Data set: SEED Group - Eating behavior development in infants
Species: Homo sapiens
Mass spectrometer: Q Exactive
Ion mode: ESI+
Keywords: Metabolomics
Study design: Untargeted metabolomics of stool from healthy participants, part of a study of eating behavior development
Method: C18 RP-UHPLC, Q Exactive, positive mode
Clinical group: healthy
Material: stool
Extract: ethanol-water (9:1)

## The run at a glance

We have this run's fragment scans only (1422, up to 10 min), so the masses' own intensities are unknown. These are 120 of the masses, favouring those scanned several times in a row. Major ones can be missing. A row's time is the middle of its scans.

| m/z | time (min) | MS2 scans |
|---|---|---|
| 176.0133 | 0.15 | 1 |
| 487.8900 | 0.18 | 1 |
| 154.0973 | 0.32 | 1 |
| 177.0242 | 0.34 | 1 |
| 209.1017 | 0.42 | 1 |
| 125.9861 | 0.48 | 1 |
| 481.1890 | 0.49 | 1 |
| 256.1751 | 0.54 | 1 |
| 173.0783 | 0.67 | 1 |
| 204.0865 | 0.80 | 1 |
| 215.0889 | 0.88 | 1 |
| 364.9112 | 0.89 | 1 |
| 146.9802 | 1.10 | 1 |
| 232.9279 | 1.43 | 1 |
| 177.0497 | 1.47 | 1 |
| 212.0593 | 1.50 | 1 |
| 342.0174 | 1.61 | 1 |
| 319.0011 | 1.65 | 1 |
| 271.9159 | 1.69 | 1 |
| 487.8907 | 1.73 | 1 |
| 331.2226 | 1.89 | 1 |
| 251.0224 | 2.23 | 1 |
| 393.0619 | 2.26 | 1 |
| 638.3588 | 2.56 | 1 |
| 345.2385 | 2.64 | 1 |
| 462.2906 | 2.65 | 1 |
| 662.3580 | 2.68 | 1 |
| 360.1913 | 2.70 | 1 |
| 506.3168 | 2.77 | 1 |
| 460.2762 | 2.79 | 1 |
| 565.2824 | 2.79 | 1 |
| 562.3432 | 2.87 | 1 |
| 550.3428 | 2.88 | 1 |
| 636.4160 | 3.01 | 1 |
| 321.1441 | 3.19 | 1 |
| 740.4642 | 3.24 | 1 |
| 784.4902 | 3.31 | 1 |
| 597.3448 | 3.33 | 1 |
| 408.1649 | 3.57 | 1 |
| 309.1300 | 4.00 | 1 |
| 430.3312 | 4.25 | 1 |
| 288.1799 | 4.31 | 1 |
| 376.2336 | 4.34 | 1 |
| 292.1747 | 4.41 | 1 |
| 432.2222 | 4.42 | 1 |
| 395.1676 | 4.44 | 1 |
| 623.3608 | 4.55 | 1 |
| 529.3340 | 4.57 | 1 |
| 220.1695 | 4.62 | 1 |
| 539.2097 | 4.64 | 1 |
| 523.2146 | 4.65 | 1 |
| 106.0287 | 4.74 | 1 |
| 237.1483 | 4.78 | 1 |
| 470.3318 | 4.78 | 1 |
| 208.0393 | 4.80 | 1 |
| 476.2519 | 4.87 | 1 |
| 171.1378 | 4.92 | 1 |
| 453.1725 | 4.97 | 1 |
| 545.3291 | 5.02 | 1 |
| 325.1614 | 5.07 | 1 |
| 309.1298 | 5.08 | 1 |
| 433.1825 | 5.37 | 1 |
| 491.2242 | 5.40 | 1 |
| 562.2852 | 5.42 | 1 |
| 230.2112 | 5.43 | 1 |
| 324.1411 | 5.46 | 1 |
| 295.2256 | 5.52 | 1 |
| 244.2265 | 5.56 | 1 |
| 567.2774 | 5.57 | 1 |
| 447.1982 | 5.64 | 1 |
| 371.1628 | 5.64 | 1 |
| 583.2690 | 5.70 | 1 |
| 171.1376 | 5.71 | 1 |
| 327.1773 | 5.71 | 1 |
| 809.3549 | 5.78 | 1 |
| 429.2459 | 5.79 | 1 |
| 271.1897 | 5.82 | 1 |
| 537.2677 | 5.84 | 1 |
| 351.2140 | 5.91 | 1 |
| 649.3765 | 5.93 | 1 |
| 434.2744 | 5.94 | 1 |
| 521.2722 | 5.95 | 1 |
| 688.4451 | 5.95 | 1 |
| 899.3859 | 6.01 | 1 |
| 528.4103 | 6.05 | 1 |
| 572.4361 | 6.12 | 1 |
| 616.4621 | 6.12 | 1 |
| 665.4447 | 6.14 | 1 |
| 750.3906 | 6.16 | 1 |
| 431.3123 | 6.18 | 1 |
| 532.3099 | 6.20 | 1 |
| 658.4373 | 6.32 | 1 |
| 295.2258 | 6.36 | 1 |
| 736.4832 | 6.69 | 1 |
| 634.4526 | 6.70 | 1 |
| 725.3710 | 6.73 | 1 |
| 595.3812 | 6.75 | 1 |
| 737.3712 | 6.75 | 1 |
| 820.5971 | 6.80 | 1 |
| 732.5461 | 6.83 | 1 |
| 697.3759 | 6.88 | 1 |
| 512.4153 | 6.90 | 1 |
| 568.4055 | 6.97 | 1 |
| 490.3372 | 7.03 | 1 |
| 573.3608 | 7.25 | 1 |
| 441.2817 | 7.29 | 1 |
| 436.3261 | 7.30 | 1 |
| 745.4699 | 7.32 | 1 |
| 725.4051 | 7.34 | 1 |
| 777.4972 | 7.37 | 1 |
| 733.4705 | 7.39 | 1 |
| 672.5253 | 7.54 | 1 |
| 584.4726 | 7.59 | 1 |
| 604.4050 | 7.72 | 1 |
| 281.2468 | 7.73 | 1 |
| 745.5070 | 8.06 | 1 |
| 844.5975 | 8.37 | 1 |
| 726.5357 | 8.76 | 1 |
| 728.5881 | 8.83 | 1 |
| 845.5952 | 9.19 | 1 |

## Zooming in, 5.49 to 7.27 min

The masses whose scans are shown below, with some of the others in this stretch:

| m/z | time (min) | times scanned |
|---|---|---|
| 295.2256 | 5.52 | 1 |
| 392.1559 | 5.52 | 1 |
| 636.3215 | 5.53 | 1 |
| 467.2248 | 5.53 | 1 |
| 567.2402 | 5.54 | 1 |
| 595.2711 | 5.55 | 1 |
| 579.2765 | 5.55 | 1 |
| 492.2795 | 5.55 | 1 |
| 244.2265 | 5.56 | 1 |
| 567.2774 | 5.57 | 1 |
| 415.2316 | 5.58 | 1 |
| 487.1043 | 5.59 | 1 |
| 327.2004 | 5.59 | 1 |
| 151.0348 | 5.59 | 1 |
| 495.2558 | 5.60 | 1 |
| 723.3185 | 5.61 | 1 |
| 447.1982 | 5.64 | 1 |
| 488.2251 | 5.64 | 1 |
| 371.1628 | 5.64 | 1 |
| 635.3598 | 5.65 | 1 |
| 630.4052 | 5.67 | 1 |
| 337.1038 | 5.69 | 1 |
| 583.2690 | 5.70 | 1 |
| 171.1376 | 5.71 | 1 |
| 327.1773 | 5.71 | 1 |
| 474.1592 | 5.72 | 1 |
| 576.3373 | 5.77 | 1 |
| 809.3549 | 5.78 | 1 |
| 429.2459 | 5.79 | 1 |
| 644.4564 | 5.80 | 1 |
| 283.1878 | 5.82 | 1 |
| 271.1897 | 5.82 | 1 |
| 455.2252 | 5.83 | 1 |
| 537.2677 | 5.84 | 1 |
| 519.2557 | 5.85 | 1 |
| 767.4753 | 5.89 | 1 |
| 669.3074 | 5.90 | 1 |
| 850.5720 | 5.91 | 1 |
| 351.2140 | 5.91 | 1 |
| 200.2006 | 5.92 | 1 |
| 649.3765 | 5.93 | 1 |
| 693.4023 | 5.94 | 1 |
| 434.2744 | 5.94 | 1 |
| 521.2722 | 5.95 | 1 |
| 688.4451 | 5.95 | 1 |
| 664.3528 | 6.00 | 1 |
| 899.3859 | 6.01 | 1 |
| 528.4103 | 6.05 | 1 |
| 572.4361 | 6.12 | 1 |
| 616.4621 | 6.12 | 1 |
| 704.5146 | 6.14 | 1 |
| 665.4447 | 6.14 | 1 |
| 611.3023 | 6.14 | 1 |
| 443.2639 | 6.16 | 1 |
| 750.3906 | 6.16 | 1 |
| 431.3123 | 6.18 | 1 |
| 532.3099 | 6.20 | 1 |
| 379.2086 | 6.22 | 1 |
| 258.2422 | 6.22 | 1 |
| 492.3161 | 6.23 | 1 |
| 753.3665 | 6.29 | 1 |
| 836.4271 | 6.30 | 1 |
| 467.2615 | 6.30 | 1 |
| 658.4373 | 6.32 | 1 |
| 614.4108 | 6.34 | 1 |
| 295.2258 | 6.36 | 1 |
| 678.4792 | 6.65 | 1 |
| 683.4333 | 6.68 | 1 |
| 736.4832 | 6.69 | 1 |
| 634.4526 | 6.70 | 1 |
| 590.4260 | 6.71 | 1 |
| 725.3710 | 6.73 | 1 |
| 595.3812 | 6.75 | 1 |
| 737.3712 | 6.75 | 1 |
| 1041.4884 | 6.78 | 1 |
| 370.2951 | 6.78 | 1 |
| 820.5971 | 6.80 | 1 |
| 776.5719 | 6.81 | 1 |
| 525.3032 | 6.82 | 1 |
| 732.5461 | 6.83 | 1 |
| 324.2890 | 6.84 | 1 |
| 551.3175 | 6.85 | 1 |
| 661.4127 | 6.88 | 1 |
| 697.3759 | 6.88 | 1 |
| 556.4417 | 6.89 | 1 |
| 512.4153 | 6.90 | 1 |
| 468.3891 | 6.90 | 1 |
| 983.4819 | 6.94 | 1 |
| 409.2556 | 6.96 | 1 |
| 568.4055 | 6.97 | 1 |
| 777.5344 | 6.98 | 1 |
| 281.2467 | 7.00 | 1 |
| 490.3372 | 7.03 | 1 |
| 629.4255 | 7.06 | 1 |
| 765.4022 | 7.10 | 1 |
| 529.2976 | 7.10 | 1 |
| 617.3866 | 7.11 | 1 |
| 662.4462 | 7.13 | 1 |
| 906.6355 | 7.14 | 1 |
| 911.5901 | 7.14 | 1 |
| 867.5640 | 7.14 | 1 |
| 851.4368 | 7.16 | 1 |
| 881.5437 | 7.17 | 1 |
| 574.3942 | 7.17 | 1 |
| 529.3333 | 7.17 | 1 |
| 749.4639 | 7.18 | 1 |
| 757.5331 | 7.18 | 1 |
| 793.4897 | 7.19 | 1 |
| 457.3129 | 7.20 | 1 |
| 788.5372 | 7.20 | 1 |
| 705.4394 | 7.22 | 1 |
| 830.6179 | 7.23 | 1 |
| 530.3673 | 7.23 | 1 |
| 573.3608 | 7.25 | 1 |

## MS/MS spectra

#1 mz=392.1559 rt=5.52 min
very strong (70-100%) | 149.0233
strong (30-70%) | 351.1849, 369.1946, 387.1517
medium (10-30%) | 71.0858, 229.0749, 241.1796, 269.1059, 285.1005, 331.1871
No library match. No confident formula. By mass alone: 71.0858 C5H11+.

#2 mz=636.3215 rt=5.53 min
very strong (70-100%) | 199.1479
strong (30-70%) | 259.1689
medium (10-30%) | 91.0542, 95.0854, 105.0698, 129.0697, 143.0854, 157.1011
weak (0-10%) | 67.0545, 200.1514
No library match. Ranked ion formulas (unconfirmed): C29H50NO14+, score 0.42. By mass alone: 157.1011 C12H13+, 143.0854 C11H11+, 129.0697 C10H9+, 105.0698 C8H9+, 95.0854 C7H11+, 91.0542 C7H7+, 67.0545 C5H7+.

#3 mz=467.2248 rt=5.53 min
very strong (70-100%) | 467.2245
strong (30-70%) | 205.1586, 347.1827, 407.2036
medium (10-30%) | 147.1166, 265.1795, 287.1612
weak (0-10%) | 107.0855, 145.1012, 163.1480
Ion C22H36NaO9+, likely [M+Na]+ of C22H36O9; structure open. Estimated probability 0.87.
Peak formulas, by exact mass: m/z 467.2245 precursor; m/z 407.2036 C20H32NaO7+ (loss of C2H4O2); m/z 347.1827 C18H28NaO5+; m/z 287.1612 C16H24NaO3+; m/z 265.1795 C16H25O3+; m/z 205.1586 C14H21O+; m/z 163.1480 C12H19+; m/z 147.1166 C11H15+; m/z 145.1012 C11H13+; m/z 107.0855 C8H11+

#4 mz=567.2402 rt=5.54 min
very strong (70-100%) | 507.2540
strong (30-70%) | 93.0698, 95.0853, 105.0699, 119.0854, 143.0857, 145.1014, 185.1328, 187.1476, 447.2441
Ion C26H40NaO12+, likely [M+Na]+ of C26H40O12; structure open. This ion alone may not settle the call. Estimated probability 0.91.
Peak formulas, by exact mass: m/z 187.1476 C14H19+; m/z 185.1328 C14H17+; m/z 145.1014 C11H13+; m/z 143.0857 C11H11+; m/z 119.0854 C9H11+; m/z 105.0699 C8H9+; m/z 95.0853 C7H11+; m/z 93.0698 C7H9+

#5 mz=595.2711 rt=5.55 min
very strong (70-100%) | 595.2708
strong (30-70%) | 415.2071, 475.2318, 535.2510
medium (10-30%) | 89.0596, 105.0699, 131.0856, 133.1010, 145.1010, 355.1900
Best ion formula, uncertain: C28H44NaO12+. This ion alone may not settle the call. Estimated probability 0.86.
Peak formulas, by exact mass: m/z 595.2708 precursor; m/z 535.2510 C26H40NaO10+ (loss of C2H4O2); m/z 415.2071 C22H32NaO6+; m/z 355.1900 C20H28NaO4+; m/z 145.1010 C11H13+; m/z 131.0856 C10H11+; m/z 105.0699 C8H9+; m/z 89.0596 C4H9O2+

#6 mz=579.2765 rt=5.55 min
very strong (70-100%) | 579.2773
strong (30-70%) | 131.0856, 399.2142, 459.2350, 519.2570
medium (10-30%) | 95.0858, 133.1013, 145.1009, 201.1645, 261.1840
Best ion formula, uncertain: C28H44NaO11+. Estimated probability 0.59.
Peak formulas, by exact mass: m/z 579.2773 precursor; m/z 519.2570 C26H40NaO9+ (loss of C2H4O2); m/z 399.2142 C22H32NaO5+; m/z 201.1645 C15H21+; m/z 145.1009 C11H13+; m/z 131.0856 C10H11+; m/z 95.0858 C7H11+

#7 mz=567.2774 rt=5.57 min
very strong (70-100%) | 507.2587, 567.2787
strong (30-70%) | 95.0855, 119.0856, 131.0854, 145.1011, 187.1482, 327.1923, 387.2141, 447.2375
Ion C27H44NaO11+, likely [M+Na]+ of C27H44O11; structure open. This ion alone may not settle the call. Estimated probability 0.77.
Peak formulas, by exact mass: m/z 567.2787 precursor; m/z 387.2141 C21H32NaO5+; m/z 327.1923 C19H28NaO3+; m/z 187.1482 C14H19+; m/z 145.1011 C11H13+; m/z 131.0854 C10H11+; m/z 119.0856 C9H11+; m/z 95.0855 C7H11+

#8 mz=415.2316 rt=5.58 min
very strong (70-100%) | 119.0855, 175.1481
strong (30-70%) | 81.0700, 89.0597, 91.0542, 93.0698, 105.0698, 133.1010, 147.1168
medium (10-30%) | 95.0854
Ion C21H35O8+, likely [M+H]+ of C21H34O8; structure open. Estimated probability 0.86.
Possible structures for C21H34O8 [M+H]+ (probability): CC(=O)OC(C)C=CC1=C(C)CC(OC2OC(CO)C(O)C(O)C2O)CC1(C)C (in silico) (11%); not listed (89%)
Peak formulas, by exact mass: m/z 175.1481 C13H19+; m/z 147.1168 C11H15+; m/z 119.0855 C9H11+; m/z 105.0698 C8H9+; m/z 95.0854 C7H11+; m/z 93.0698 C7H9+; m/z 91.0542 C7H7+; m/z 89.0597 C4H9O2+; m/z 81.0700 C6H9+

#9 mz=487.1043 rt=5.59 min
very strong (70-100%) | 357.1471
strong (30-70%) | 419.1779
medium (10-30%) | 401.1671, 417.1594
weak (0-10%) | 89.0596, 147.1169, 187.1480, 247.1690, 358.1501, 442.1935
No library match. No confident formula. By mass alone: 147.1169 C11H15+, 89.0596 C4H9O2+.

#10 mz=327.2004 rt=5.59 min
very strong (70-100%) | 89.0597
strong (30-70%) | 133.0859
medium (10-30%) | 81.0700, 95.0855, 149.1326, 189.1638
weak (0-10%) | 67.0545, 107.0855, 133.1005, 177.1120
Tentatively heptaethylene glycol, OCCOCCOCCOCCOCCOCCOCCO (C14H30O8, [M+H]+). Estimated probability 0.58.
Possible structures for C14H30O8 [M+H]+ (probability): heptaethylene glycol, OCCOCCOCCOCCOCCOCCOCCO (58%); not listed (42%)
Peak formulas, by exact mass: m/z 177.1120 C8H17O4+; m/z 149.1326 C11H17+; m/z 107.0855 C8H11+; m/z 95.0855 C7H11+; m/z 89.0597 C4H9O2+; m/z 81.0700 C6H9+; m/z 67.0545 C5H7+

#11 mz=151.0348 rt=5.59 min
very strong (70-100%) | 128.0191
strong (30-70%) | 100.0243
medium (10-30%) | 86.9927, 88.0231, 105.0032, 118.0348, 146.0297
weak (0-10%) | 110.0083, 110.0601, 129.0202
Reads as magnesium adduct ion (MgC5H7N2O2+). A better scan would help confirm this. Estimated probability 0.74.

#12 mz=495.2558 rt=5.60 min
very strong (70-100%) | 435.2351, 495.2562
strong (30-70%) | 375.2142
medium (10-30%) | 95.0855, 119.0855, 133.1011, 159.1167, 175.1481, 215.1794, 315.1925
Ion C24H40NaO9+, likely [M+Na]+ of C24H40O9; structure open. Estimated probability 0.78.
Peak formulas, by exact mass: m/z 495.2562 precursor; m/z 435.2351 C22H36NaO7+ (loss of C2H4O2); m/z 315.1925 C18H28NaO3+; m/z 215.1794 C16H23+; m/z 175.1481 C13H19+; m/z 159.1167 C12H15+; m/z 119.0855 C9H11+; m/z 95.0855 C7H11+

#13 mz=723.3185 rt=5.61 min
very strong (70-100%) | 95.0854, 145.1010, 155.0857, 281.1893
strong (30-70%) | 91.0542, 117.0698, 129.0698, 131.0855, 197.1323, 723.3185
Ion C34H52NaO15+, likely [M+Na]+ of C34H52O15; structure open. This ion alone may not settle the call. Estimated probability 0.72.
Peak formulas, by exact mass: m/z 723.3185 precursor; m/z 197.1323 C15H17+; m/z 155.0857 C12H11+; m/z 145.1010 C11H13+; m/z 131.0855 C10H11+; m/z 129.0698 C10H9+; m/z 117.0698 C9H9+; m/z 95.0854 C7H11+; m/z 91.0542 C7H7+

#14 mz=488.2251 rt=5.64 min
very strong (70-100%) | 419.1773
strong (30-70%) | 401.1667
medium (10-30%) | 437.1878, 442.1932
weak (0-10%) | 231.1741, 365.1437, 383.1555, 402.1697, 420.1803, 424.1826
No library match. Ranked ion formulas (unconfirmed): C19H39NO11P+, score 0.10.

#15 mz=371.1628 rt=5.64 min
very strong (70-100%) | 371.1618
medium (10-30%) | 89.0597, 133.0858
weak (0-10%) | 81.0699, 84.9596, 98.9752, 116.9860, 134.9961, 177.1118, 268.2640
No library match. No confident formula. By mass alone: 89.0597 C4H9O2+, 81.0699 C6H9+. Often a marker: 89.0597 (polyethylene glycol unit); isomers are possible.

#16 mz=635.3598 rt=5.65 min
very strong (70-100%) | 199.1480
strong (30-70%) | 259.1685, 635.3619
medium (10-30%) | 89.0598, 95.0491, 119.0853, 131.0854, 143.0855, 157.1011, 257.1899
Ion C29H56NaO13+, likely [M+Na]+ of C29H56O13; structure open. Estimated probability 0.92. Likely class: Carboxylic acids and derivatives. This ion alone may not settle the call.
Peak formulas, by exact mass: m/z 635.3619 precursor; m/z 259.1685 C17H23O2+; m/z 257.1899 C18H25O+; m/z 199.1480 C15H19+; m/z 157.1011 C12H13+; m/z 143.0855 C11H11+; m/z 131.0854 C10H11+; m/z 119.0853 C9H11+; m/z 95.0491 C6H7O+; m/z 89.0598 C4H9O2+

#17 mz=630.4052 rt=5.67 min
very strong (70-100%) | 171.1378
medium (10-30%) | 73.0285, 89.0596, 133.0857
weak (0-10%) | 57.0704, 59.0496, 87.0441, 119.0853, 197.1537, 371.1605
Elutes with scan 16, and together they fit one molecule, C29H56O13, as [M+Na]+ there and [M+NH4]+ here. That would make the ion C29H60NO13+.
Possible structures for C29H56O13 [M+NH4]+ (probability): CCCCCCCC(=O)OCCOCCOCCOCCOCCOCCOCCOCCOCCOCCC(=O)O (42%); CCCCCCCC(=O)OCCOCCOCCOCCOCCOCCOCCOCCOCCOCC(=O)OC (14%); CCCCC(CC)C(=O)OCCOCCOCCOCCOCCOCCOCCOCCOCCOCCC(=O)O (8%); not listed (36%)
Peak formulas, by exact mass: m/z 197.1537 C12H21O2+; m/z 171.1378 C10H19O2+; m/z 119.0853 C9H11+; m/z 89.0596 C4H9O2+; m/z 87.0441 C4H7O2+; m/z 73.0285 C3H5O2+; m/z 59.0496 C3H7O+; m/z 57.0704 C4H9+

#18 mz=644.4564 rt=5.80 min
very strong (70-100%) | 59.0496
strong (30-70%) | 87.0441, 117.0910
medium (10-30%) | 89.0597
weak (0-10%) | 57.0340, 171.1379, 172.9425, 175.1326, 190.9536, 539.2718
Ion C31H66NO12+, likely [M+NH4]+ of C31H62O12; structure open. Estimated probability 0.92.
Peak formulas, by exact mass: m/z 175.1326 C9H19O3+; m/z 171.1379 C10H19O2+; m/z 117.0910 C6H13O2+; m/z 89.0597 C4H9O2+; m/z 87.0441 C4H7O2+; m/z 59.0496 C3H7O+; m/z 57.0340 C3H5O+

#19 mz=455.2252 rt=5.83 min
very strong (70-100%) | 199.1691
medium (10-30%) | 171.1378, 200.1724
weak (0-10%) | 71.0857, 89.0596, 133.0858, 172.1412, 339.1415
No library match. Ranked ion formulas (unconfirmed): C23H35O9+, score 0.15.

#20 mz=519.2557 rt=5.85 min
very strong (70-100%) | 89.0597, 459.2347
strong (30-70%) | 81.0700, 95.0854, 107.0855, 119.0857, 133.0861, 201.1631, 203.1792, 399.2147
Ion C26H40NaO9+, likely [M+Na]+ of C26H40O9; structure open. Estimated probability 0.97.
Peak formulas, by exact mass: m/z 459.2347 C24H36NaO7+ (loss of C2H4O2); m/z 203.1792 C15H23+; m/z 201.1631 C15H21+; m/z 119.0857 C9H11+; m/z 107.0855 C8H11+; m/z 95.0854 C7H11+; m/z 89.0597 C4H9O2+; m/z 81.0700 C6H9+

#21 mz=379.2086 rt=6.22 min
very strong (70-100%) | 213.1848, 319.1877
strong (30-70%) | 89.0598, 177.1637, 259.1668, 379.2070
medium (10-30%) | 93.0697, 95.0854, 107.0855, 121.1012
Ion C19H32NaO6+, likely [M+Na]+ of C19H32O6; structure open. Estimated probability 0.93.
Peak formulas, by exact mass: m/z 379.2070 precursor; m/z 319.1877 C17H28NaO4+ (loss of C2H4O2); m/z 259.1668 C15H24NaO2+; m/z 213.1848 C13H25O2+; m/z 177.1637 C13H21+; m/z 121.1012 C9H13+; m/z 107.0855 C8H11+; m/z 95.0854 C7H11+; m/z 93.0697 C7H9+; m/z 89.0598 C4H9O2+

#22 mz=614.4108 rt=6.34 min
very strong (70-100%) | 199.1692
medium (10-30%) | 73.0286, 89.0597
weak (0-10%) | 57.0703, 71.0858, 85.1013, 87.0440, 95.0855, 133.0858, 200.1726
Ion C29H60NO12+, likely [M+NH4]+ of C29H56O12; structure open. Estimated probability 0.99.
Possible structures for C29H56O12 [M+NH4]+ (probability): CCCCCCCCCC(=O)OCCOCCOCCOCCOCCOCCOCCOCCOCCC(=O)O (21%); CCCCCCCCCC(=O)OCCOCCOCCOCCOCCOCCOCCOCCOCC(=O)OC (19%); not listed (60%)
Peak formulas, by exact mass: m/z 199.1692 C12H23O2+; m/z 89.0597 C4H9O2+; m/z 73.0286 C3H5O2+

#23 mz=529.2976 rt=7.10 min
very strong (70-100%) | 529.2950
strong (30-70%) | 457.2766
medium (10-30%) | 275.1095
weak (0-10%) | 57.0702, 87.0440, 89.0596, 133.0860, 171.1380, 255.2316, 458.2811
Ion C25H46NaO10+, likely [M+Na]+ of C25H46O10; structure open. Estimated probability 0.80.
Peak formulas, by exact mass: m/z 529.2950 precursor; m/z 275.1095 C10H20NaO7+; m/z 255.2316 C16H31O2+; m/z 171.1380 C10H19O2+; m/z 89.0596 C4H9O2+; m/z 87.0440 C4H7O2+; m/z 57.0702 C4H9+

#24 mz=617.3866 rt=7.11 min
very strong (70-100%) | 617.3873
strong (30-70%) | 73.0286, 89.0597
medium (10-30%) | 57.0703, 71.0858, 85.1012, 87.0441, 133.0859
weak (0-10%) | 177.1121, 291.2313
Ion C30H58NaO11+, likely [M+Na]+ of C30H58O11; structure open. Estimated probability 0.81.
Possible structures for C30H58O11 [M+Na]+ (probability): CCCCCCCCCCCC(=O)OCCOCCOCCOCCOCCOCCOCCOCCOC(C)=O (26%); not listed (74%)
Peak formulas, by exact mass: m/z 617.3873 precursor; m/z 291.2313 C19H31O2+; m/z 177.1121 C8H17O4+; m/z 89.0597 C4H9O2+; m/z 87.0441 C4H7O2+; m/z 85.1012 C6H13+; m/z 73.0286 C3H5O2+; m/z 71.0858 C5H11+; m/z 57.0703 C4H9+

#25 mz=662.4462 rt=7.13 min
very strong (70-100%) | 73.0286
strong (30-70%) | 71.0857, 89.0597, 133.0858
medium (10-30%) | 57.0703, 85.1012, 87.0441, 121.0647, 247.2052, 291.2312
Ion C34H64NO11+, likely [M+NH4]+ of C34H60O11; structure open. Estimated probability 0.81.
Peak formulas, by exact mass: m/z 291.2312 C19H31O2+; m/z 247.2052 C17H27O+; m/z 121.0647 C8H9O+; m/z 89.0597 C4H9O2+; m/z 87.0441 C4H7O2+; m/z 85.1012 C6H13+; m/z 73.0286 C3H5O2+; m/z 71.0857 C5H11+; m/z 57.0703 C4H9+

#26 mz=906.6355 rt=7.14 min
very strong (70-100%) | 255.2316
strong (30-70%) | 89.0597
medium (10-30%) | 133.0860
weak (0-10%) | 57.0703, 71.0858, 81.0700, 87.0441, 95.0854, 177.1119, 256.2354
Likely CCCCCCCCCCCCCC(=O)OCCOCCOCCOCCOCCOCCOCCOCCOCCOCCOCCOCCOCCOCCOCCO or a close isomer (C44H88O17, [M+NH4]+). Estimated probability 0.77. Likely class: Fatty Acyls.
Peak formulas, by exact mass: m/z 255.2316 C16H31O2+; m/z 177.1119 C8H17O4+; m/z 89.0597 C4H9O2+; m/z 87.0441 C4H7O2+

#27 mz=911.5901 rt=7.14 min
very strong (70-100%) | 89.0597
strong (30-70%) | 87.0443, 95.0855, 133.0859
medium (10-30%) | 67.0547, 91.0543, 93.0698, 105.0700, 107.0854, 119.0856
Comes out with scan 26, and the two masses fit one molecule, C44H88O17, as [M+NH4]+ there and [M+Na]+ here. Likely CCCCCCCCCCCCCC(=O)OCCOCCOCCOCCOCCOCCOCCOCCOCCOCCOCCOCCOCCOCCOCCO or a close isomer (C44H88O17, [M+Na]+). This ion alone may not settle the call. Estimated probability 0.73.
Peak formulas, by exact mass: m/z 119.0856 C9H11+; m/z 107.0854 C8H11+; m/z 105.0700 C8H9+; m/z 95.0855 C7H11+; m/z 93.0698 C7H9+; m/z 91.0543 C7H7+; m/z 89.0597 C4H9O2+; m/z 87.0443 C4H7O2+; m/z 67.0547 C5H7+

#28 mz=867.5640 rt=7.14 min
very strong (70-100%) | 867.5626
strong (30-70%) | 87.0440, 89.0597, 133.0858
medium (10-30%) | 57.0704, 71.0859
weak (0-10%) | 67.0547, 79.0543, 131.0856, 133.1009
[M+Na]+ of C42H84O16; a weak lead is CCCCCCCCCCCCCC(=O)OCCOCCOCCOCCOCCOCCOCCOCCOCCOCCOCCOCCOCCOCCO or something close to it. This ion alone may not settle the call. Estimated probability 0.56.
Peak formulas, by exact mass: m/z 867.5626 precursor; m/z 131.0856 C10H11+; m/z 89.0597 C4H9O2+; m/z 87.0440 C4H7O2+; m/z 79.0543 C6H7+; m/z 71.0859 C5H11+; m/z 67.0547 C5H7+; m/z 57.0704 C4H9+

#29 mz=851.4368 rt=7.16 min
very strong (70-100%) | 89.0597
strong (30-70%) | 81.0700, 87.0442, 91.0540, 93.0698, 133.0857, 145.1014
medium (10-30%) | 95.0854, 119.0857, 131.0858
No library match. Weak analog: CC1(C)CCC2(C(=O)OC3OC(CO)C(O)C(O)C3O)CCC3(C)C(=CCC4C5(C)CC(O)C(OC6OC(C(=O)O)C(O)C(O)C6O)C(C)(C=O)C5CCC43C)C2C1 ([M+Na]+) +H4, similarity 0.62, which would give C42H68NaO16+. No confident formula. By mass alone: 145.1014 C11H13+, 131.0858 C10H11+, 119.0857 C9H11+, 95.0854 C7H11+, 93.0698 C7H9+, 91.0540 C7H7+, 89.0597 C4H9O2+, 87.0442 C4H7O2+, 81.0700 C6H9+. Often a marker: 91.0540 (benzyl or tropylium), 89.0597 (polyethylene glycol unit); isomers are possible.

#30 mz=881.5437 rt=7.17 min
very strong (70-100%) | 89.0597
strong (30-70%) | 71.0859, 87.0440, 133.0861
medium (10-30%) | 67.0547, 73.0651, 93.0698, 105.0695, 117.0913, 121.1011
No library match. No confident formula. By mass alone: 121.1011 C9H13+, 117.0913 C6H13O2+, 105.0695 C8H9+, 93.0698 C7H9+, 89.0597 C4H9O2+, 87.0440 C4H7O2+, 73.0651 C4H9O+, 71.0859 C5H11+, 67.0547 C5H7+. Often a marker: 89.0597 (polyethylene glycol unit); isomers are possible.

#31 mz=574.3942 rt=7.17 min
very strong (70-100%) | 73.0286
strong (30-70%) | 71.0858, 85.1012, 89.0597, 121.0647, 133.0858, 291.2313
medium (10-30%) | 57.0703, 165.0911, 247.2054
[M+NH4]+ of C30H52O9; a weak lead is CCCCCCCCCc1ccc(OCCOCCOCCOCCOCCOCCOCCC(=O)O)cc1 or something close to it. Estimated probability 0.52.
Possible structures for C30H52O9 [M+NH4]+ (probability): CCCCCCCCCc1ccc(OCCOCCOCCOCCOCCOCCOCCC(=O)O)cc1 (21%); CCCCCCCCCc1ccc(OCCOCCOCCOCCOCCOCCOCCOC=O)cc1 (in silico) (5%); not listed (74%)
Peak formulas, by exact mass: m/z 291.2313 C19H31O2+; m/z 247.2054 C17H27O+; m/z 165.0911 C10H13O2+; m/z 121.0647 C8H9O+; m/z 89.0597 C4H9O2+; m/z 85.1012 C6H13+; m/z 73.0286 C3H5O2+; m/z 71.0858 C5H11+; m/z 57.0703 C4H9+

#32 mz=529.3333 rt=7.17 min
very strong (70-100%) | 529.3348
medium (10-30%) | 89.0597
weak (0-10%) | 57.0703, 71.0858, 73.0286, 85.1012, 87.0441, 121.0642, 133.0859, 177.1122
Ion C26H50NaO9+, likely [M+Na]+ of C26H50O9; structure open. A better scan would help confirm this. Estimated probability 0.72.
Peak formulas, by exact mass: m/z 529.3348 precursor; m/z 177.1122 C8H17O4+; m/z 121.0642 C8H9O+; m/z 89.0597 C4H9O2+; m/z 87.0441 C4H7O2+; m/z 85.1012 C6H13+; m/z 73.0286 C3H5O2+; m/z 71.0858 C5H11+; m/z 57.0703 C4H9+

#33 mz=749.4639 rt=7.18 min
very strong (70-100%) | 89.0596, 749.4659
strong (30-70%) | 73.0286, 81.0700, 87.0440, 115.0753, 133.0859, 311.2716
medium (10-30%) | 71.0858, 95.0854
Ion C36H70NaO14+, likely [M+Na]+ of C36H70O14; structure open. This ion alone may not settle the call. Estimated probability 0.74.
Peak formulas, by exact mass: m/z 749.4659 precursor; m/z 115.0753 C6H11O2+; m/z 95.0854 C7H11+; m/z 89.0596 C4H9O2+; m/z 87.0440 C4H7O2+; m/z 81.0700 C6H9+; m/z 73.0286 C3H5O2+; m/z 71.0858 C5H11+

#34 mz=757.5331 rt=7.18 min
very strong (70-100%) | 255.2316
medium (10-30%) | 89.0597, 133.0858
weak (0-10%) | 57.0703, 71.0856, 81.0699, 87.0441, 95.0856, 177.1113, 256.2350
Likely CCCCCCCCCCCCCC(=O)OCCOCCOCCOCCOCCOCCOCCOCCOCCOCCOCCOCCO or a close isomer (C38H76O14, [M+H]+). Estimated probability 0.72.
Peak formulas, by exact mass: m/z 255.2316 C16H31O2+; m/z 89.0597 C4H9O2+; m/z 87.0441 C4H7O2+

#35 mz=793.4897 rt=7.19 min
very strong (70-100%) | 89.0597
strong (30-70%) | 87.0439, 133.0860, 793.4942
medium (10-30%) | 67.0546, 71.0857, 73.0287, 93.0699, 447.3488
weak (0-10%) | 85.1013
Ion C38H74NaO15+, likely [M+Na]+ of C38H74O15; structure open. This ion alone may not settle the call. Estimated probability 0.83.
Peak formulas, by exact mass: m/z 793.4942 precursor; m/z 93.0699 C7H9+; m/z 89.0597 C4H9O2+; m/z 87.0439 C4H7O2+; m/z 85.1013 C6H13+; m/z 73.0287 C3H5O2+; m/z 71.0857 C5H11+; m/z 67.0546 C5H7+

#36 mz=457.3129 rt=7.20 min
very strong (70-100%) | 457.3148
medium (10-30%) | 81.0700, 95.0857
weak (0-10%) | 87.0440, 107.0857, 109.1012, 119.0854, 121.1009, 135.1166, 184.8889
Ion C23H46NaO7+, likely [M+Na]+ of C23H46O7; structure open. This ion alone may not settle the call. Estimated probability 0.82.
Peak formulas, by exact mass: m/z 457.3148 precursor; m/z 135.1166 C10H15+; m/z 121.1009 C9H13+; m/z 119.0854 C9H11+; m/z 109.1012 C8H13+; m/z 107.0857 C8H11+; m/z 95.0857 C7H11+; m/z 87.0440 C4H7O2+; m/z 81.0700 C6H9+

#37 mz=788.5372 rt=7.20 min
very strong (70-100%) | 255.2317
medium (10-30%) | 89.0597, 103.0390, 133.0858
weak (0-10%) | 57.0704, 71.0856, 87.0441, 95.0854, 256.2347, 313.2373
Elutes with scan 35, and together they fit one molecule, C38H74O15, as [M+Na]+ there and [M+NH4]+ here. The ion is then C38H78NO15+.
Possible structures for C38H74O15 [M+NH4]+ (probability): CCCCCCCCCCCCCC(=O)OCCOCCOCCOCCOCCOCCOCCOCCOCCOCCOCCOCC(=O)O (in silico) (19%); not listed (81%)
Peak formulas, by exact mass: m/z 255.2317 C16H31O2+; m/z 103.0390 C4H7O3+; m/z 89.0597 C4H9O2+; m/z 87.0441 C4H7O2+

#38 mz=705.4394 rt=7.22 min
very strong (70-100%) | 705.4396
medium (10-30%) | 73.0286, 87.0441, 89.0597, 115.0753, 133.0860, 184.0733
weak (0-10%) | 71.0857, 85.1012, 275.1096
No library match. No confident formula. By mass alone: 89.0597 C4H9O2+, 87.0441 C4H7O2+, 85.1012 C6H13+, 73.0286 C3H5O2+, 71.0857 C5H11+. Often a marker: 89.0597 (polyethylene glycol unit); isomers are possible.

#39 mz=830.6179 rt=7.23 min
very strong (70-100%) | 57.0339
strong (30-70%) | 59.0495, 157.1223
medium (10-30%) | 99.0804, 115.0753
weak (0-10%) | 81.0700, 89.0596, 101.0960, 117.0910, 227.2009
Best ion formula, uncertain: C42H88NO14+. Estimated probability 0.56.
Possible structures for C42H84O14 [M+NH4]+ (probability): C=CCOCC(C)OCC(C)OCC(C)OCC(C)OCC(C)OCC(C)OCC(C)OCC(C)OCC(C)OCC(C)OCC(C)OCC(C)OCC(C)O (in silico) (8%); C=CCOC(C)COC(C)COC(C)COC(C)COC(C)COC(C)COC(C)COC(C)COC(C)COC(C)COC(C)COC(C)COC(C)CO (in silico) (5%); not listed (87%)
Peak formulas, by exact mass: m/z 227.2009 C14H27O2+; m/z 157.1223 C9H17O2+; m/z 117.0910 C6H13O2+; m/z 115.0753 C6H11O2+; m/z 101.0960 C6H13O+; m/z 99.0804 C6H11O+; m/z 89.0596 C4H9O2+; m/z 81.0700 C6H9+; m/z 59.0495 C3H7O+; m/z 57.0339 C3H5O+

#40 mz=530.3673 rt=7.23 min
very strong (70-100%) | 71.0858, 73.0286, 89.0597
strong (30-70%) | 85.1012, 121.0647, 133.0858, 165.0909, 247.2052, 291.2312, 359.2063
[M+NH4]+ of C28H48O8; a weak lead is CCCCCCCCc1ccc(OCCOCCOCCOCCOCCOCCOCC=O)cc1 or something close to it. Estimated probability 0.51.
Peak formulas, by exact mass: m/z 359.2063 C18H31O7+; m/z 291.2312 C19H31O2+; m/z 247.2052 C17H27O+; m/z 165.0909 C10H13O2+; m/z 121.0647 C8H9O+; m/z 85.1012 C6H13+; m/z 73.0286 C3H5O2+; m/z 71.0858 C5H11+

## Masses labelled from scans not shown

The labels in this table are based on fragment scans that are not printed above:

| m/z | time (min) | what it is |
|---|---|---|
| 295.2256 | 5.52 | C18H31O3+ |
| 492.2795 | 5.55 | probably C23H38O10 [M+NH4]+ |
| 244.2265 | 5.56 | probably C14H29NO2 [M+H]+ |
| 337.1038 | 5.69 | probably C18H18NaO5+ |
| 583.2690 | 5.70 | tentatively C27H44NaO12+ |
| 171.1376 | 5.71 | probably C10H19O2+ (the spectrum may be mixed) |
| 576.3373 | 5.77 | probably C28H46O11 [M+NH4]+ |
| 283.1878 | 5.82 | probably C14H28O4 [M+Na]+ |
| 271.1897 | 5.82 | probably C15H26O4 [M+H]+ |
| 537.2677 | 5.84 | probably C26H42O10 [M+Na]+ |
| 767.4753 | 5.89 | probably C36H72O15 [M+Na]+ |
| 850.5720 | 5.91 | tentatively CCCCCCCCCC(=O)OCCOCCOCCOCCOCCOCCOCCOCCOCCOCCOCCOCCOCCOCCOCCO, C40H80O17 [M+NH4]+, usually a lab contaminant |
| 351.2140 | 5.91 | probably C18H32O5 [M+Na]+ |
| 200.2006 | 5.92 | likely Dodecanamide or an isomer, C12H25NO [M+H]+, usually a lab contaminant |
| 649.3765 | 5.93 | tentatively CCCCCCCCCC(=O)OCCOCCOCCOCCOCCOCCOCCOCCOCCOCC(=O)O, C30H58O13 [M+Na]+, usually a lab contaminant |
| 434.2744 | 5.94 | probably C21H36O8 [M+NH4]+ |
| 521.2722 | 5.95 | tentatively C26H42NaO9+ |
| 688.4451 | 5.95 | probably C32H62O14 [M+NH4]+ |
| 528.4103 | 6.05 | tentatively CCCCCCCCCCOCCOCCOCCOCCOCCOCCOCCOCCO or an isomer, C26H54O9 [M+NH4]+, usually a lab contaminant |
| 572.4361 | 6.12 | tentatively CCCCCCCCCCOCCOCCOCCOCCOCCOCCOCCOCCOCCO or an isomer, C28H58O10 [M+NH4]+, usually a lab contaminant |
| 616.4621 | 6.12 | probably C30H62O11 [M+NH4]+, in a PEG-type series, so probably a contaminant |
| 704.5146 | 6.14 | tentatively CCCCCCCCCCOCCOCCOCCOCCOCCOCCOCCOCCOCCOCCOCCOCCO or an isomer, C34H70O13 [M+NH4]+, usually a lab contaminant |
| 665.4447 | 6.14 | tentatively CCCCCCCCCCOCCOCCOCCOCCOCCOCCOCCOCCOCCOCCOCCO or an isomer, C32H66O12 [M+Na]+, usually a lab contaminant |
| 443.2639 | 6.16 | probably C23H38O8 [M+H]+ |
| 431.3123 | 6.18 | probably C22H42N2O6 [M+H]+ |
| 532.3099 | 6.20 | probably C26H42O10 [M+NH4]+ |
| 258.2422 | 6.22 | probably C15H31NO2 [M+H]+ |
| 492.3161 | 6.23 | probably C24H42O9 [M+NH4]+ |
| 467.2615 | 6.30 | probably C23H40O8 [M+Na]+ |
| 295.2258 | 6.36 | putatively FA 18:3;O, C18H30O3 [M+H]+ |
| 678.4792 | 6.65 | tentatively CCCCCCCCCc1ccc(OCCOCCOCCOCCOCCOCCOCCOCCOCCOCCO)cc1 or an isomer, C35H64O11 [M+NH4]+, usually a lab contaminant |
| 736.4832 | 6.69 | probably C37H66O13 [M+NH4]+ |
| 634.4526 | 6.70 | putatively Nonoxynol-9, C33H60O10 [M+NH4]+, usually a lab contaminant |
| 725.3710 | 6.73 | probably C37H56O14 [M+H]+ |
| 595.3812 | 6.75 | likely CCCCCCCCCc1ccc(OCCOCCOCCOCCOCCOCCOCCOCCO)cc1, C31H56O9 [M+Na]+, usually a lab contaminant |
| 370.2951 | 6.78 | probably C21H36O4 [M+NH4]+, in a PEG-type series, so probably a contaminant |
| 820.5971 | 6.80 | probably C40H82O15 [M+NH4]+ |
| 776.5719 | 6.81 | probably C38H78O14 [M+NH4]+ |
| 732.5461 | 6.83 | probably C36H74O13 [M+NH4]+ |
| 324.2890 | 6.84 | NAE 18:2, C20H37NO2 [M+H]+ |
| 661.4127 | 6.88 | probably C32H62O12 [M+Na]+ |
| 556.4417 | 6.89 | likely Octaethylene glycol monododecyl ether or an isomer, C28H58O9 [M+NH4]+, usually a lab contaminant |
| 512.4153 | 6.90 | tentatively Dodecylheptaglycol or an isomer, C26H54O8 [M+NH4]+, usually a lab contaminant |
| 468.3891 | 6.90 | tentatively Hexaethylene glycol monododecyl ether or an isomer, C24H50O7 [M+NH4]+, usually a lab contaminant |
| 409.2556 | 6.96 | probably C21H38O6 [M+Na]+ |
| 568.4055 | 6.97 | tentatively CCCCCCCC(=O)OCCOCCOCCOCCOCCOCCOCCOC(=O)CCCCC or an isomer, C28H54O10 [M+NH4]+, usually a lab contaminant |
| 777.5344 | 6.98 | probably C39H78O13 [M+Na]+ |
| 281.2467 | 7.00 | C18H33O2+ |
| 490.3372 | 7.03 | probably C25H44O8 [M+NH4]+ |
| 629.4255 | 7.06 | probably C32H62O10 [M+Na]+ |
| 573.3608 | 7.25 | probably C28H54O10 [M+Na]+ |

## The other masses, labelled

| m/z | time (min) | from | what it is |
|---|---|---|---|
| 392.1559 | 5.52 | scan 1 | unlabelled |
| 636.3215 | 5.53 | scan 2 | unlabelled |
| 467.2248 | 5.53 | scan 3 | probably C22H36O9 [M+Na]+ |
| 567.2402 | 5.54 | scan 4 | probably C26H40O12 [M+Na]+ |
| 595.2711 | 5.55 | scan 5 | tentatively C28H44NaO12+ |
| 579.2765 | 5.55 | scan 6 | tentatively C28H44NaO11+ |
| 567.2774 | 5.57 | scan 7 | probably C27H44O11 [M+Na]+ |
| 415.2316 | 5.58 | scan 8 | probably C21H34O8 [M+H]+ |
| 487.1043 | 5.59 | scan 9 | unlabelled |
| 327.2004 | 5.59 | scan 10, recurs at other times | tentatively heptaethylene glycol, C14H30O8 [M+H]+, usually a lab contaminant (perhaps background, or a peak's tail) |
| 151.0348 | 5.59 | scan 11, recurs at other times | probably a magnesium adduct ion (perhaps background, or a peak's tail) |
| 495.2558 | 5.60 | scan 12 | probably C24H40O9 [M+Na]+ |
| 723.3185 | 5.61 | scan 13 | probably C34H52O15 [M+Na]+ |
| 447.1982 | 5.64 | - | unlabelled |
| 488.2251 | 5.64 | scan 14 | unlabelled |
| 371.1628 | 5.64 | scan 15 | unlabelled |
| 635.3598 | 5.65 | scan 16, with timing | probably [M+Na]+ of the molecule that gives 630.4052 (C29H56O13) |
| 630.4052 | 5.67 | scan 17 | probably C29H56O13 [M+NH4]+ |
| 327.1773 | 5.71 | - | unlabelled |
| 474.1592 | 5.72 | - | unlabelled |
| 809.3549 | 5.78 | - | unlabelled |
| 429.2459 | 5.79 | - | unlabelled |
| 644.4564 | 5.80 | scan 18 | probably C31H62O12 [M+NH4]+ |
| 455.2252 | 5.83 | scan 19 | unlabelled |
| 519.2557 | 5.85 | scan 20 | probably C26H40O9 [M+Na]+ |
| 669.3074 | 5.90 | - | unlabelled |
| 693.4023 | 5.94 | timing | probably [M+Na]+ of the molecule that gives 688.4451 (C32H62O14) |
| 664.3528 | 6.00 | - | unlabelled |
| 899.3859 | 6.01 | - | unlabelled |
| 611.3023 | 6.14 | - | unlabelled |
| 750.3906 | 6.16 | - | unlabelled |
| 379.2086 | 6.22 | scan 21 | probably C19H32O6 [M+Na]+ |
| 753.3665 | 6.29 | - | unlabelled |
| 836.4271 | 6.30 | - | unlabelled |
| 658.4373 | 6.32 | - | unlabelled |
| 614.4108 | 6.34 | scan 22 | probably C29H56O12 [M+NH4]+ |
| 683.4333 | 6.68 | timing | probably [M+Na]+ of the molecule that gives 678.4792 (C35H64O11), usually a lab contaminant |
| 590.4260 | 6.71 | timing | probably [M+NH4]+ of the molecule that gives 595.3812 (likely CCCCCCCCCc1ccc(OCCOCCOCCOCCOCCOCCOCCOCCO)cc1), usually a lab contaminant |
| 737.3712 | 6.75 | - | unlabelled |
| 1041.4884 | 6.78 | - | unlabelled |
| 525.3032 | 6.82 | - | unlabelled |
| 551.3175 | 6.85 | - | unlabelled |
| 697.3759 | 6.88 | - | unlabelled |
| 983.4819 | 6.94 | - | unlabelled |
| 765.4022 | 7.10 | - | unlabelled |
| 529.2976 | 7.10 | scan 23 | probably C25H46O10 [M+Na]+ |
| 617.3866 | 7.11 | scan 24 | probably C30H58O11 [M+Na]+ |
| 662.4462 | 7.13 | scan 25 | probably C34H60O11 [M+NH4]+, in a PEG-type series, so probably a contaminant |
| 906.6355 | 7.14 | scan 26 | likely CCCCCCCCCCCCCC(=O)OCCOCCOCCOCCOCCOCCOCCOCCOCCOCCOCCOCCOCCOCCOCCO or an isomer, C44H88O17 [M+NH4]+, usually a lab contaminant |
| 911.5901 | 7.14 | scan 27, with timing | probably [M+Na]+ of the molecule that gives 906.6355 (C44H88O17), usually a lab contaminant |
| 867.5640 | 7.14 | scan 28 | tentatively CCCCCCCCCCCCCC(=O)OCCOCCOCCOCCOCCOCCOCCOCCOCCOCCOCCOCCOCCOCCO or an isomer, C42H84O16 [M+Na]+, usually a lab contaminant |
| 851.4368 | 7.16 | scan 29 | unlabelled |
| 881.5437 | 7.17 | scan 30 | unlabelled |
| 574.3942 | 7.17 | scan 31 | tentatively CCCCCCCCCc1ccc(OCCOCCOCCOCCOCCOCCOCCC(=O)O)cc1 or an isomer, C30H52O9 [M+NH4]+, usually a lab contaminant |
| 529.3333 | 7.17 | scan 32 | probably C26H50O9 [M+Na]+ |
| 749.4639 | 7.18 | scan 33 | probably C36H70O14 [M+Na]+ |
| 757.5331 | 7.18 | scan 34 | likely CCCCCCCCCCCCCC(=O)OCCOCCOCCOCCOCCOCCOCCOCCOCCOCCOCCOCCO or an isomer, C38H76O14 [M+H]+, usually a lab contaminant |
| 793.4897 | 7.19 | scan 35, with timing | probably [M+Na]+ of the molecule that gives 788.5372 (C38H74O15) |
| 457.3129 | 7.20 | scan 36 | probably C23H46O7 [M+Na]+ |
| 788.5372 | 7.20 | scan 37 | probably C38H74O15 [M+NH4]+ |
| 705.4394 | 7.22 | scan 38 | unlabelled |
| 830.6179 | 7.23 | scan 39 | tentatively C42H88NO14+ |
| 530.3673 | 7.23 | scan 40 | tentatively CCCCCCCCc1ccc(OCCOCCOCCOCCOCCOCCOCC=O)cc1 or an isomer, C28H48O8 [M+NH4]+, usually a lab contaminant |

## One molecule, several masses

- At 5.67 min, 2 masses probably come from one molecule, C29H56O13: 630.4052 [M+NH4]+ and 635.3598 [M+Na]+.
- At 5.95 min, 2 masses probably come from one molecule, C32H62O14: 688.4451 [M+NH4]+ and 693.4023 [M+Na]+.
- At 6.65 min, 2 masses probably come from one molecule, tentatively CCCCCCCCCc1ccc(OCCOCCOCCOCCOCCOCCOCCOCCOCCOCCO)cc1 or an isomer (C35H64O11), usually a lab contaminant: 678.4792 [M+NH4]+ and 683.4333 [M+Na]+.
- At 6.75 min, 2 masses probably come from one molecule, likely CCCCCCCCCc1ccc(OCCOCCOCCOCCOCCOCCOCCOCCO)cc1 (C31H56O9), usually a lab contaminant: 595.3812 [M+Na]+ and 590.4260 [M+NH4]+.
- At 7.14 min, 2 masses probably come from one molecule, likely CCCCCCCCCCCCCC(=O)OCCOCCOCCOCCOCCOCCOCCOCCOCCOCCOCCOCCOCCOCCOCCO or an isomer (C44H88O17), usually a lab contaminant: 906.6355 [M+NH4]+ and 911.5901 [M+Na]+.
- At 7.20 min, 2 masses probably come from one molecule, C38H74O15: 788.5372 [M+NH4]+ and 793.4897 [M+Na]+.